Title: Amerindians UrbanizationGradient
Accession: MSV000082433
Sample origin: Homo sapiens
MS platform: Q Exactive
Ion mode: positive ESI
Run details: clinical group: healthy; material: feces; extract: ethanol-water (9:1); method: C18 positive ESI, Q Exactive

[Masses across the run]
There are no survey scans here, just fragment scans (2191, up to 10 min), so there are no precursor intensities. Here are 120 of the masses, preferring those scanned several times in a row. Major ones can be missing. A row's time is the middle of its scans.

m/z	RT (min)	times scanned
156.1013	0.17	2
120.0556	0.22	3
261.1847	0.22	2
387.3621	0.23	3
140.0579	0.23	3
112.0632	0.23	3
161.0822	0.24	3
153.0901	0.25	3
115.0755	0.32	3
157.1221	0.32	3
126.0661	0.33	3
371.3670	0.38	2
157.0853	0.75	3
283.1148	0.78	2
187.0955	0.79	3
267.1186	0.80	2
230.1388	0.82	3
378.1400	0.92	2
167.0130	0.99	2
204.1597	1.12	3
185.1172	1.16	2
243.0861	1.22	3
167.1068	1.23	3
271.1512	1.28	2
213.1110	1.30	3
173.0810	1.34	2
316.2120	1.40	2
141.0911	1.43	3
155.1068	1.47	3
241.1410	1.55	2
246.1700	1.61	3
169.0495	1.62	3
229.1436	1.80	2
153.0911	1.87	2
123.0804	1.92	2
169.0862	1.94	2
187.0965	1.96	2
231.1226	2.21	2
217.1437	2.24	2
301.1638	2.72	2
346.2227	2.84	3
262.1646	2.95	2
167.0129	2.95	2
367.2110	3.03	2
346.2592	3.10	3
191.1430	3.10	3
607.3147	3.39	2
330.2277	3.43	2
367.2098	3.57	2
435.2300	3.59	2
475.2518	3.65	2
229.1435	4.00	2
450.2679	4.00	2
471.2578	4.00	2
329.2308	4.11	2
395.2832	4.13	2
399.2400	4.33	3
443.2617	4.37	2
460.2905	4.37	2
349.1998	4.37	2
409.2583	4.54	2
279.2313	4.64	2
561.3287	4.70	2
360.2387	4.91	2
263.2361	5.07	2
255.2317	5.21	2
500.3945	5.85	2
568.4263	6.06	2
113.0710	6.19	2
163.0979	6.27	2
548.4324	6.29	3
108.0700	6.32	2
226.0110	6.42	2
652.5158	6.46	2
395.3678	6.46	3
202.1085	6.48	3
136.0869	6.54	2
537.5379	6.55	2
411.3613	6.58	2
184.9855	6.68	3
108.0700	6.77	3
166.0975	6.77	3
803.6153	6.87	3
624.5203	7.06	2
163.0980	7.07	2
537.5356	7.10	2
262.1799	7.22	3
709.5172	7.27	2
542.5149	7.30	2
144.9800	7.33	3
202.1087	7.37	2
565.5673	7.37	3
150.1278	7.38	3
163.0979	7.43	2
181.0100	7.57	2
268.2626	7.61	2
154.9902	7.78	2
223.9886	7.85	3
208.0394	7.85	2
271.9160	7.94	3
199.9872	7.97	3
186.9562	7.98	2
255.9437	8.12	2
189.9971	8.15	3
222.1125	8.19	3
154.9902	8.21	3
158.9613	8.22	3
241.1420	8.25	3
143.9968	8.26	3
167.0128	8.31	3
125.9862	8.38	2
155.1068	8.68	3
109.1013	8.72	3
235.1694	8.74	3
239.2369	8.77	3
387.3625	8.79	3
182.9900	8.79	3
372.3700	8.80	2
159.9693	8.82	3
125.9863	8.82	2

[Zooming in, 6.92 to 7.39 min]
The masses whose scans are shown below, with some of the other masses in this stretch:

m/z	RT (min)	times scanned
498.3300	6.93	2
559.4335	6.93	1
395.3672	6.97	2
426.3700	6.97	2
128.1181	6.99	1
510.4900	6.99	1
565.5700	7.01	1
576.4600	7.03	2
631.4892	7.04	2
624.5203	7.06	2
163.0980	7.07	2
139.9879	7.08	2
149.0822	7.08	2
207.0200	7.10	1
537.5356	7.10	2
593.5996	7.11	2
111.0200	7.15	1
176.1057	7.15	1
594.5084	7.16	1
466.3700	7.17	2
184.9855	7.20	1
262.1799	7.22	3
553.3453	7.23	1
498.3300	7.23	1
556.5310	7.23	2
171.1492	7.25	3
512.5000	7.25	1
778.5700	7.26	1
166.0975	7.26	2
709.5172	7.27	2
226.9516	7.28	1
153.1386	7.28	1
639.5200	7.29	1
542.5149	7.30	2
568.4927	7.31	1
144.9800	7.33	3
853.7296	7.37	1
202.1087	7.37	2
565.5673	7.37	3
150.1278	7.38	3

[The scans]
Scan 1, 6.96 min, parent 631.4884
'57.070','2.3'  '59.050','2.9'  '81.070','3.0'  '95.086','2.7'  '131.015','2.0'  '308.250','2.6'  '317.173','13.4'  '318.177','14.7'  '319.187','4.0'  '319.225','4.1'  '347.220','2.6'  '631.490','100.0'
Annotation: Ion formula probably C37H68NaO6+. Likely class: Glycerolipids. This scan alone may not settle the call.
Peaks:
  57.070 = C4H9+
  59.050 = C3H7O+
  81.070 = C6H9+
  95.086 = C7H11+
  308.250 = C23H32+•
  319.187 = C17H28NaO4+
  347.220 = C19H32NaO4+
  631.490 = C37H68NaO6+ (precursor)

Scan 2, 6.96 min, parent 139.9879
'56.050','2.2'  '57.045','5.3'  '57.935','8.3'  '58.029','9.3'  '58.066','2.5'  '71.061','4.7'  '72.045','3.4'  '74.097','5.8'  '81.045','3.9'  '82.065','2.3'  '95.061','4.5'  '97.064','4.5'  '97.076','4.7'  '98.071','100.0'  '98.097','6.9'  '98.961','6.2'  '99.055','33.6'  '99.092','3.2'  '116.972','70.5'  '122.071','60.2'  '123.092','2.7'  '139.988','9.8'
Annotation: Likely inorganic or metal-containing ion. This scan alone may not settle the call.

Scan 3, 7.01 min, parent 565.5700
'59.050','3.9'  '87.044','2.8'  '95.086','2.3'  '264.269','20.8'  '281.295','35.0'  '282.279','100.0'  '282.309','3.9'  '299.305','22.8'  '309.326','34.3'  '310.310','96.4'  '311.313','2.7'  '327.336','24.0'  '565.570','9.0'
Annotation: [M+H]+ of C36H72N2O2; probably N-[2-(hexadecanoylamino)ethyl]octadecanamide, CCCCCCCCCCCCCCCCCC(=O)NCCNC(=O)CCCCCCCCCCCCCCC or a near isomer. Likely class: Fatty Acyls.
Peaks:
  264.269 = C18H34N+
  281.295 = C18H37N2+
  282.279 = C18H36NO+
  299.305 = C18H39N2O+
  309.326 = C20H41N2+
  310.310 = C20H40NO+
  327.336 = C20H43N2O+
  565.570 = C36H73N2O2+ (precursor)

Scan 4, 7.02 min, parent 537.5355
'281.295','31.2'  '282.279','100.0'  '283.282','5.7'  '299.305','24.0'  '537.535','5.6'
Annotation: Tentatively N-[2-(hexadecanoylamino)ethyl]hexadecanamide, CCCCCCCCCCCCCCCC(=O)NCCNC(=O)CCCCCCCCCCCCCCC or a related isomer (C34H68N2O2, [M+H]+). Likely class: Fatty Acyls.
Peaks:
  281.295 = C18H37N2+
  282.279 = C18H36NO+
  299.305 = C18H39N2O+
  537.535 = C34H69N2O2+ (precursor)

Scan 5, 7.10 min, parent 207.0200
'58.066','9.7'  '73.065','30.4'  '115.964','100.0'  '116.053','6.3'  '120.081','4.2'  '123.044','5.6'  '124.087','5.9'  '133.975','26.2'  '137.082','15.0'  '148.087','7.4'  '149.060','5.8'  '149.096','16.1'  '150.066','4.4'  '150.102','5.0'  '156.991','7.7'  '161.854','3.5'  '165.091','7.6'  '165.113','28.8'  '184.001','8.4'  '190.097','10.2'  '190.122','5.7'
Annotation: No annotation.

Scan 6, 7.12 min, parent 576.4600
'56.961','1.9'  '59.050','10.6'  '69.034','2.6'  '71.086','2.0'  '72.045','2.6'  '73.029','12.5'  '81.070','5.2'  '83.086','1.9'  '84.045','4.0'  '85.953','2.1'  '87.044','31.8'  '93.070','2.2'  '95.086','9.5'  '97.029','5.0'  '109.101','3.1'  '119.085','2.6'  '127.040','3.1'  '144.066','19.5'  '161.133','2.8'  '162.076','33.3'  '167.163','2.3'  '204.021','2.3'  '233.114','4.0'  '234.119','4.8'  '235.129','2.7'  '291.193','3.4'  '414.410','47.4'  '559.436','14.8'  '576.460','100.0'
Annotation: C33H63NNaO5+; most likely C33H63NO5 as [M+Na]+. No structure assigned. Another ion of the same compound would help confirm this.
Peaks:
  59.050 = C3H7O+
  69.034 = C4H5O+
  71.086 = C5H11+
  72.045 = C3H6NO+
  73.029 = C3H5O2+
  81.070 = C6H9+
  84.045 = C4H6NO+
  87.044 = C4H7O2+
  93.070 = C7H9+
  95.086 = C7H11+
  97.029 = C5H5O2+
  109.101 = C8H13+
  119.085 = C9H11+
  127.040 = C6H7O3+
  144.066 = C6H10NO3+
  161.133 = C12H17+
  162.076 = C6H12NO4+
  233.114 = C12H18NaO3+
  291.193 = C16H28NaO3+
  559.436 = C33H60NaO5+
  576.460 = C33H63NNaO5+ (precursor)

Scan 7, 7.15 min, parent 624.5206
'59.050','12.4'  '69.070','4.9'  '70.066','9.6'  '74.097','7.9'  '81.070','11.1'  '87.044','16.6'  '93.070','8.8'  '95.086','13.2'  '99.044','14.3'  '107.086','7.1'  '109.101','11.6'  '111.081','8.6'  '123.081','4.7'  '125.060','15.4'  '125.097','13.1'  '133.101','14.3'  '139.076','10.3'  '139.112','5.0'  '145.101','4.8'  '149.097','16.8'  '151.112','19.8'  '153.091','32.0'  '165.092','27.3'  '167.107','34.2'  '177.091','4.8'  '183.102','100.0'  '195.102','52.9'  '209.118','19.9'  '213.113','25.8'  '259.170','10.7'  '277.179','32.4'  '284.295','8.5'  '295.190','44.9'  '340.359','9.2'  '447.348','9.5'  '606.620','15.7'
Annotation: Ion formula probably C37H70NO6+.
Peaks:
  59.050 = C3H7O+
  69.070 = C5H9+
  81.070 = C6H9+
  87.044 = C4H7O2+
  93.070 = C7H9+
  95.086 = C7H11+
  99.044 = C5H7O2+
  107.086 = C8H11+
  109.101 = C8H13+
  111.081 = C7H11O+
  125.060 = C7H9O2+
  139.076 = C8H11O2+
  139.112 = C9H15O+
  145.101 = C11H13+
  149.097 = C10H13O+
  151.112 = C10H15O+
  153.091 = C9H13O2+
  165.092 = C10H13O2+
  167.107 = C10H15O2+
  177.091 = C11H13O2+
  183.102 = C10H15O3+
  195.102 = C11H15O3+
  209.118 = C12H17O3+
  213.113 = C11H17O4+
  259.170 = C17H23O2+
  277.179 = C17H25O3+
  284.295 = C18H38NO+
  295.190 = C17H27O4+
  340.359 = C22H46NO+

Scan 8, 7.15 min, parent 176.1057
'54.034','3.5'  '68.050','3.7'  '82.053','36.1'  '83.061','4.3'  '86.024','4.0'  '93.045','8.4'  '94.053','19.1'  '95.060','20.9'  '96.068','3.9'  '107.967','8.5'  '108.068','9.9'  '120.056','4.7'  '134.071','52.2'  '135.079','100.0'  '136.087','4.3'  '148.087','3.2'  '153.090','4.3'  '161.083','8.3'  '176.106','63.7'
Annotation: Not annotated.

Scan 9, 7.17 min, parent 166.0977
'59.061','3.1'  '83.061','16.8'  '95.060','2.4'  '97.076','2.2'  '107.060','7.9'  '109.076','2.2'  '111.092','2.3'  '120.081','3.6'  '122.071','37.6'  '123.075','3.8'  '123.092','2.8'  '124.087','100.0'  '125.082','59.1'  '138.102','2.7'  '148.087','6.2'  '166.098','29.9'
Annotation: C8H12N3O+; most likely C8H11N3O as [M+H]+. No structure assigned.
Possible structures for C8H11N3O [M+H]+ (probability):
  5% N-[(2-methylpyrimidin-4-yl)methyl]acetamide, CC(=O)NCc1ccnc(C)n1
  5% CC(=O)Cc1cnc(C)nc1N (in silico)
  3% Cc1ncc(CCC=O)c(N)n1 (in silico)
  87% not listed
Peaks:
  83.061 = C4H7N2+
  107.060 = C6H7N2+
  122.071 = C6H8N3+
  124.087 = C6H10N3+
  148.087 = C8H10N3+
  166.098 = C8H12N3O+ (precursor)

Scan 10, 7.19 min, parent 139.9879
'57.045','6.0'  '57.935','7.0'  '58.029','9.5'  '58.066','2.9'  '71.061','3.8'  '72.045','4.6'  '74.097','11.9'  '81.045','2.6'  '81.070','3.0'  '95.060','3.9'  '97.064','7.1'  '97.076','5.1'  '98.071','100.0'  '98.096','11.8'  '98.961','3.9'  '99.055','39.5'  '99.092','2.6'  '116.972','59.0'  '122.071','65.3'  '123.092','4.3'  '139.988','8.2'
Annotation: Likely inorganic or metal-containing ion. This scan alone may not settle the call.

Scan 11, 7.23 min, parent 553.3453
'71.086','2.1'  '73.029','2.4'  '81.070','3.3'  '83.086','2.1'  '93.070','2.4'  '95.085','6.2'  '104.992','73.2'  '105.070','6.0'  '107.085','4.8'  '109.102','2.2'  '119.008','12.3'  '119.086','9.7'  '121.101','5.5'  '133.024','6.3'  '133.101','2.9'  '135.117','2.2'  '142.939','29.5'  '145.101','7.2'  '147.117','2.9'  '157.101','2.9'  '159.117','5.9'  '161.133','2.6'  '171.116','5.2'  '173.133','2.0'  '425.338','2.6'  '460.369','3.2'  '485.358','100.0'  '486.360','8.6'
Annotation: Fragments with one fitting formula: 171.116 C13H15+, 159.117 C12H15+, 145.101 C11H13+, 119.086 C9H11+, 105.070 C8H9+, 95.085 C7H11+.

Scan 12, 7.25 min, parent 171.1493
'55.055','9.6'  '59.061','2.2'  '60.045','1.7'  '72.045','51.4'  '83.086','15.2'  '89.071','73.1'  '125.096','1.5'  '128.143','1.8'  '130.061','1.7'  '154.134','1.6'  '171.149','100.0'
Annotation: C9H19N2O+; most likely C9H18N2O as [M+H]+. No structure assigned.
Possible structures for C9H18N2O [M+H]+ (probability):
  28% 3-Cyclohexyl-1,1-dimethylurea, CN(C)C(=O)NC1CCCCC1
  72% not listed
Peaks:
  55.055 = C4H7+
  72.045 = C3H6NO+
  83.086 = C6H11+
  89.071 = C3H9N2O+
  171.149 = C9H19N2O+ (precursor)

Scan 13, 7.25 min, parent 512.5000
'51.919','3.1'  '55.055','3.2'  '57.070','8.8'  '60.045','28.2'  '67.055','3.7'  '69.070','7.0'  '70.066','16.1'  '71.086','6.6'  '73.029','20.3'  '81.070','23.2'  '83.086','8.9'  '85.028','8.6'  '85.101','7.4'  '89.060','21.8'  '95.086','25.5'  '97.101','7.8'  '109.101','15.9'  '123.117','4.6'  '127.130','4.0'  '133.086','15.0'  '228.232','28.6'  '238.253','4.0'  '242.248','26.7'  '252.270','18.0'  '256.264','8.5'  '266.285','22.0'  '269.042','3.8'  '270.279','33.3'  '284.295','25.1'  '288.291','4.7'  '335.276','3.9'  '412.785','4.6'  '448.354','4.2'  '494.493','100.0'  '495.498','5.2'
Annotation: Level 3: C32H65NO3 | [M+H]+ | Cer 32:0;O2 or isomer. Belongs to ceramide.
Peaks:
  55.055 = C4H7+
  57.070 = C4H9+
  60.045 = C2H6NO+
  67.055 = C5H7+
  69.070 = C5H9+
  70.066 = C4H8N+
  71.086 = C5H11+
  81.070 = C6H9+
  83.086 = C6H11+
  95.086 = C7H11+
  97.101 = C7H13+
  109.101 = C8H13+
  123.117 = C9H15+
  242.248 = C15H32NO+
  252.270 = C17H34N+
  270.279 = C17H36NO+
  288.291 = C17H38NO2+
  494.493 = C32H64NO2+

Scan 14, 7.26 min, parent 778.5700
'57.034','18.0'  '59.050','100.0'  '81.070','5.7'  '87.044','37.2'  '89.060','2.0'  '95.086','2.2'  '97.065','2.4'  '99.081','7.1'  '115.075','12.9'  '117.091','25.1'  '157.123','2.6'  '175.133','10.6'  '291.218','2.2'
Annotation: Fragments with one fitting formula: 87.044 C4H7O2+, 81.070 C6H9+, 59.050 C3H7O+, 57.034 C3H5O+.

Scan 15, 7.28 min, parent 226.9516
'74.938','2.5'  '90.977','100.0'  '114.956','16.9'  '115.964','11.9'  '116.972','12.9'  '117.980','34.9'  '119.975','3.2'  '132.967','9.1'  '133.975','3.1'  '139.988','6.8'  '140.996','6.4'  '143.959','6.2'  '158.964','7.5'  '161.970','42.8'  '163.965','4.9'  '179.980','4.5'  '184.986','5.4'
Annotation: Likely salt cluster ion.

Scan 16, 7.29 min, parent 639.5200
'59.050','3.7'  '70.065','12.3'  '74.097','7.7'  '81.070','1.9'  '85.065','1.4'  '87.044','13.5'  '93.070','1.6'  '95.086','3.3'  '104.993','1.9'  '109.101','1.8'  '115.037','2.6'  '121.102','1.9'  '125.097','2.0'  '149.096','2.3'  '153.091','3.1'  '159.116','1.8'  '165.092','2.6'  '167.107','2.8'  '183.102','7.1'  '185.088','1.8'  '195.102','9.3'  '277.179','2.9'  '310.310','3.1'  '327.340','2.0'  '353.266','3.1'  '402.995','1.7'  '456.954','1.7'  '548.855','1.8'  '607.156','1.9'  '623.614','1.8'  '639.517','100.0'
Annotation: Fragments with one fitting formula: 109.101 C8H13+, 95.086 C7H11+, 93.070 C7H9+, 87.044 C4H7O2+, 81.070 C6H9+, 74.097 C4H12N+, 70.065 C4H8N+, 59.050 C3H7O+.

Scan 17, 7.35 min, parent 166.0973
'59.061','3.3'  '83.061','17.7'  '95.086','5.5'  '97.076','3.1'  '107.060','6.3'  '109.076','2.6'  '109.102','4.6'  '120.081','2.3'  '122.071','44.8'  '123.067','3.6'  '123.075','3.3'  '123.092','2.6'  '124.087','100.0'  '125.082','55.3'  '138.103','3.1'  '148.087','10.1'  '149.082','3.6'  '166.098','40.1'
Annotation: C8H12N3O+; most likely C8H11N3O as [M+H]+. No structure assigned.
Possible structures for C8H11N3O [M+H]+ (probability):
  5% N-[(2-methylpyrimidin-4-yl)methyl]acetamide, CC(=O)NCc1ccnc(C)n1
  5% CC(=O)Cc1cnc(C)nc1N (in silico)
  3% Cc1ncc(CCC=O)c(N)n1 (in silico)
  87% not listed
Peaks:
  83.061 = C4H7N2+
  95.086 = C7H11+
  107.060 = C6H7N2+
  122.071 = C6H8N3+
  124.087 = C6H10N3+
  148.087 = C8H10N3+
  166.098 = C8H12N3O+ (precursor)

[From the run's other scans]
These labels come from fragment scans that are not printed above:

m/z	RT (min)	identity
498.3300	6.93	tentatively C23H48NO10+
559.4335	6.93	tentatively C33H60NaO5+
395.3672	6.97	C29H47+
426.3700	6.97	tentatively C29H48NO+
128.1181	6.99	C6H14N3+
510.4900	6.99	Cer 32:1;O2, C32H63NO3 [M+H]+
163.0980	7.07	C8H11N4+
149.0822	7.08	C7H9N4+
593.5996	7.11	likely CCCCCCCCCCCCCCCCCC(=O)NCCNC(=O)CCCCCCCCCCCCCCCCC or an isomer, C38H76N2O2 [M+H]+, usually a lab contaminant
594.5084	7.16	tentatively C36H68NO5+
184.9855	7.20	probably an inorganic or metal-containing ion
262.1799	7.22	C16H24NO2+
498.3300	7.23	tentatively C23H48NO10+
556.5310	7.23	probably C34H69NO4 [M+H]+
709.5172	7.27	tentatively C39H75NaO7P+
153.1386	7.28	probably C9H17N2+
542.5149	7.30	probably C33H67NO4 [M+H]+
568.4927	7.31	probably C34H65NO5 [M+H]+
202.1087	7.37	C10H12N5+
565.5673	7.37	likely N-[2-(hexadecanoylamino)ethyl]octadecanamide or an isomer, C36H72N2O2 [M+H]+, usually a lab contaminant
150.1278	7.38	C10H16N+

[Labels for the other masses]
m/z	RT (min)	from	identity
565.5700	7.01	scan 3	likely N-[2-(hexadecanoylamino)ethyl]octadecanamide or an isomer, C36H72N2O2 [M+H]+, usually a lab contaminant
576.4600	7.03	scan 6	probably C33H63NO5 [M+Na]+
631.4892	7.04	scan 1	tentatively C37H68NaO6+
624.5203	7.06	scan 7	tentatively C37H70NO6+
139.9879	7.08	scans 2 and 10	probably an inorganic or metal-containing ion
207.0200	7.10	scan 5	unlabelled
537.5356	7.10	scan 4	tentatively N-[2-(hexadecanoylamino)ethyl]hexadecanamide or an isomer, C34H68N2O2 [M+H]+, usually a lab contaminant
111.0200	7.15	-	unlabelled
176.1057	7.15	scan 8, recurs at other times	unlabelled (perhaps background, or a peak's tail)
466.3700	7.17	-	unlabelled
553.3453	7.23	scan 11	unlabelled
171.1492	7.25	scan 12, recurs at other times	probably C9H18N2O [M+H]+ (perhaps background, or a peak's tail)
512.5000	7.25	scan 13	tentatively Cer 32:0;O2 or an isomer, C32H65NO3 [M+H]+
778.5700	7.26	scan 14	unlabelled
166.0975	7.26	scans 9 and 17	probably C8H11N3O [M+H]+
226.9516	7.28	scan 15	probably a salt cluster ion
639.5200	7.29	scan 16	unlabelled
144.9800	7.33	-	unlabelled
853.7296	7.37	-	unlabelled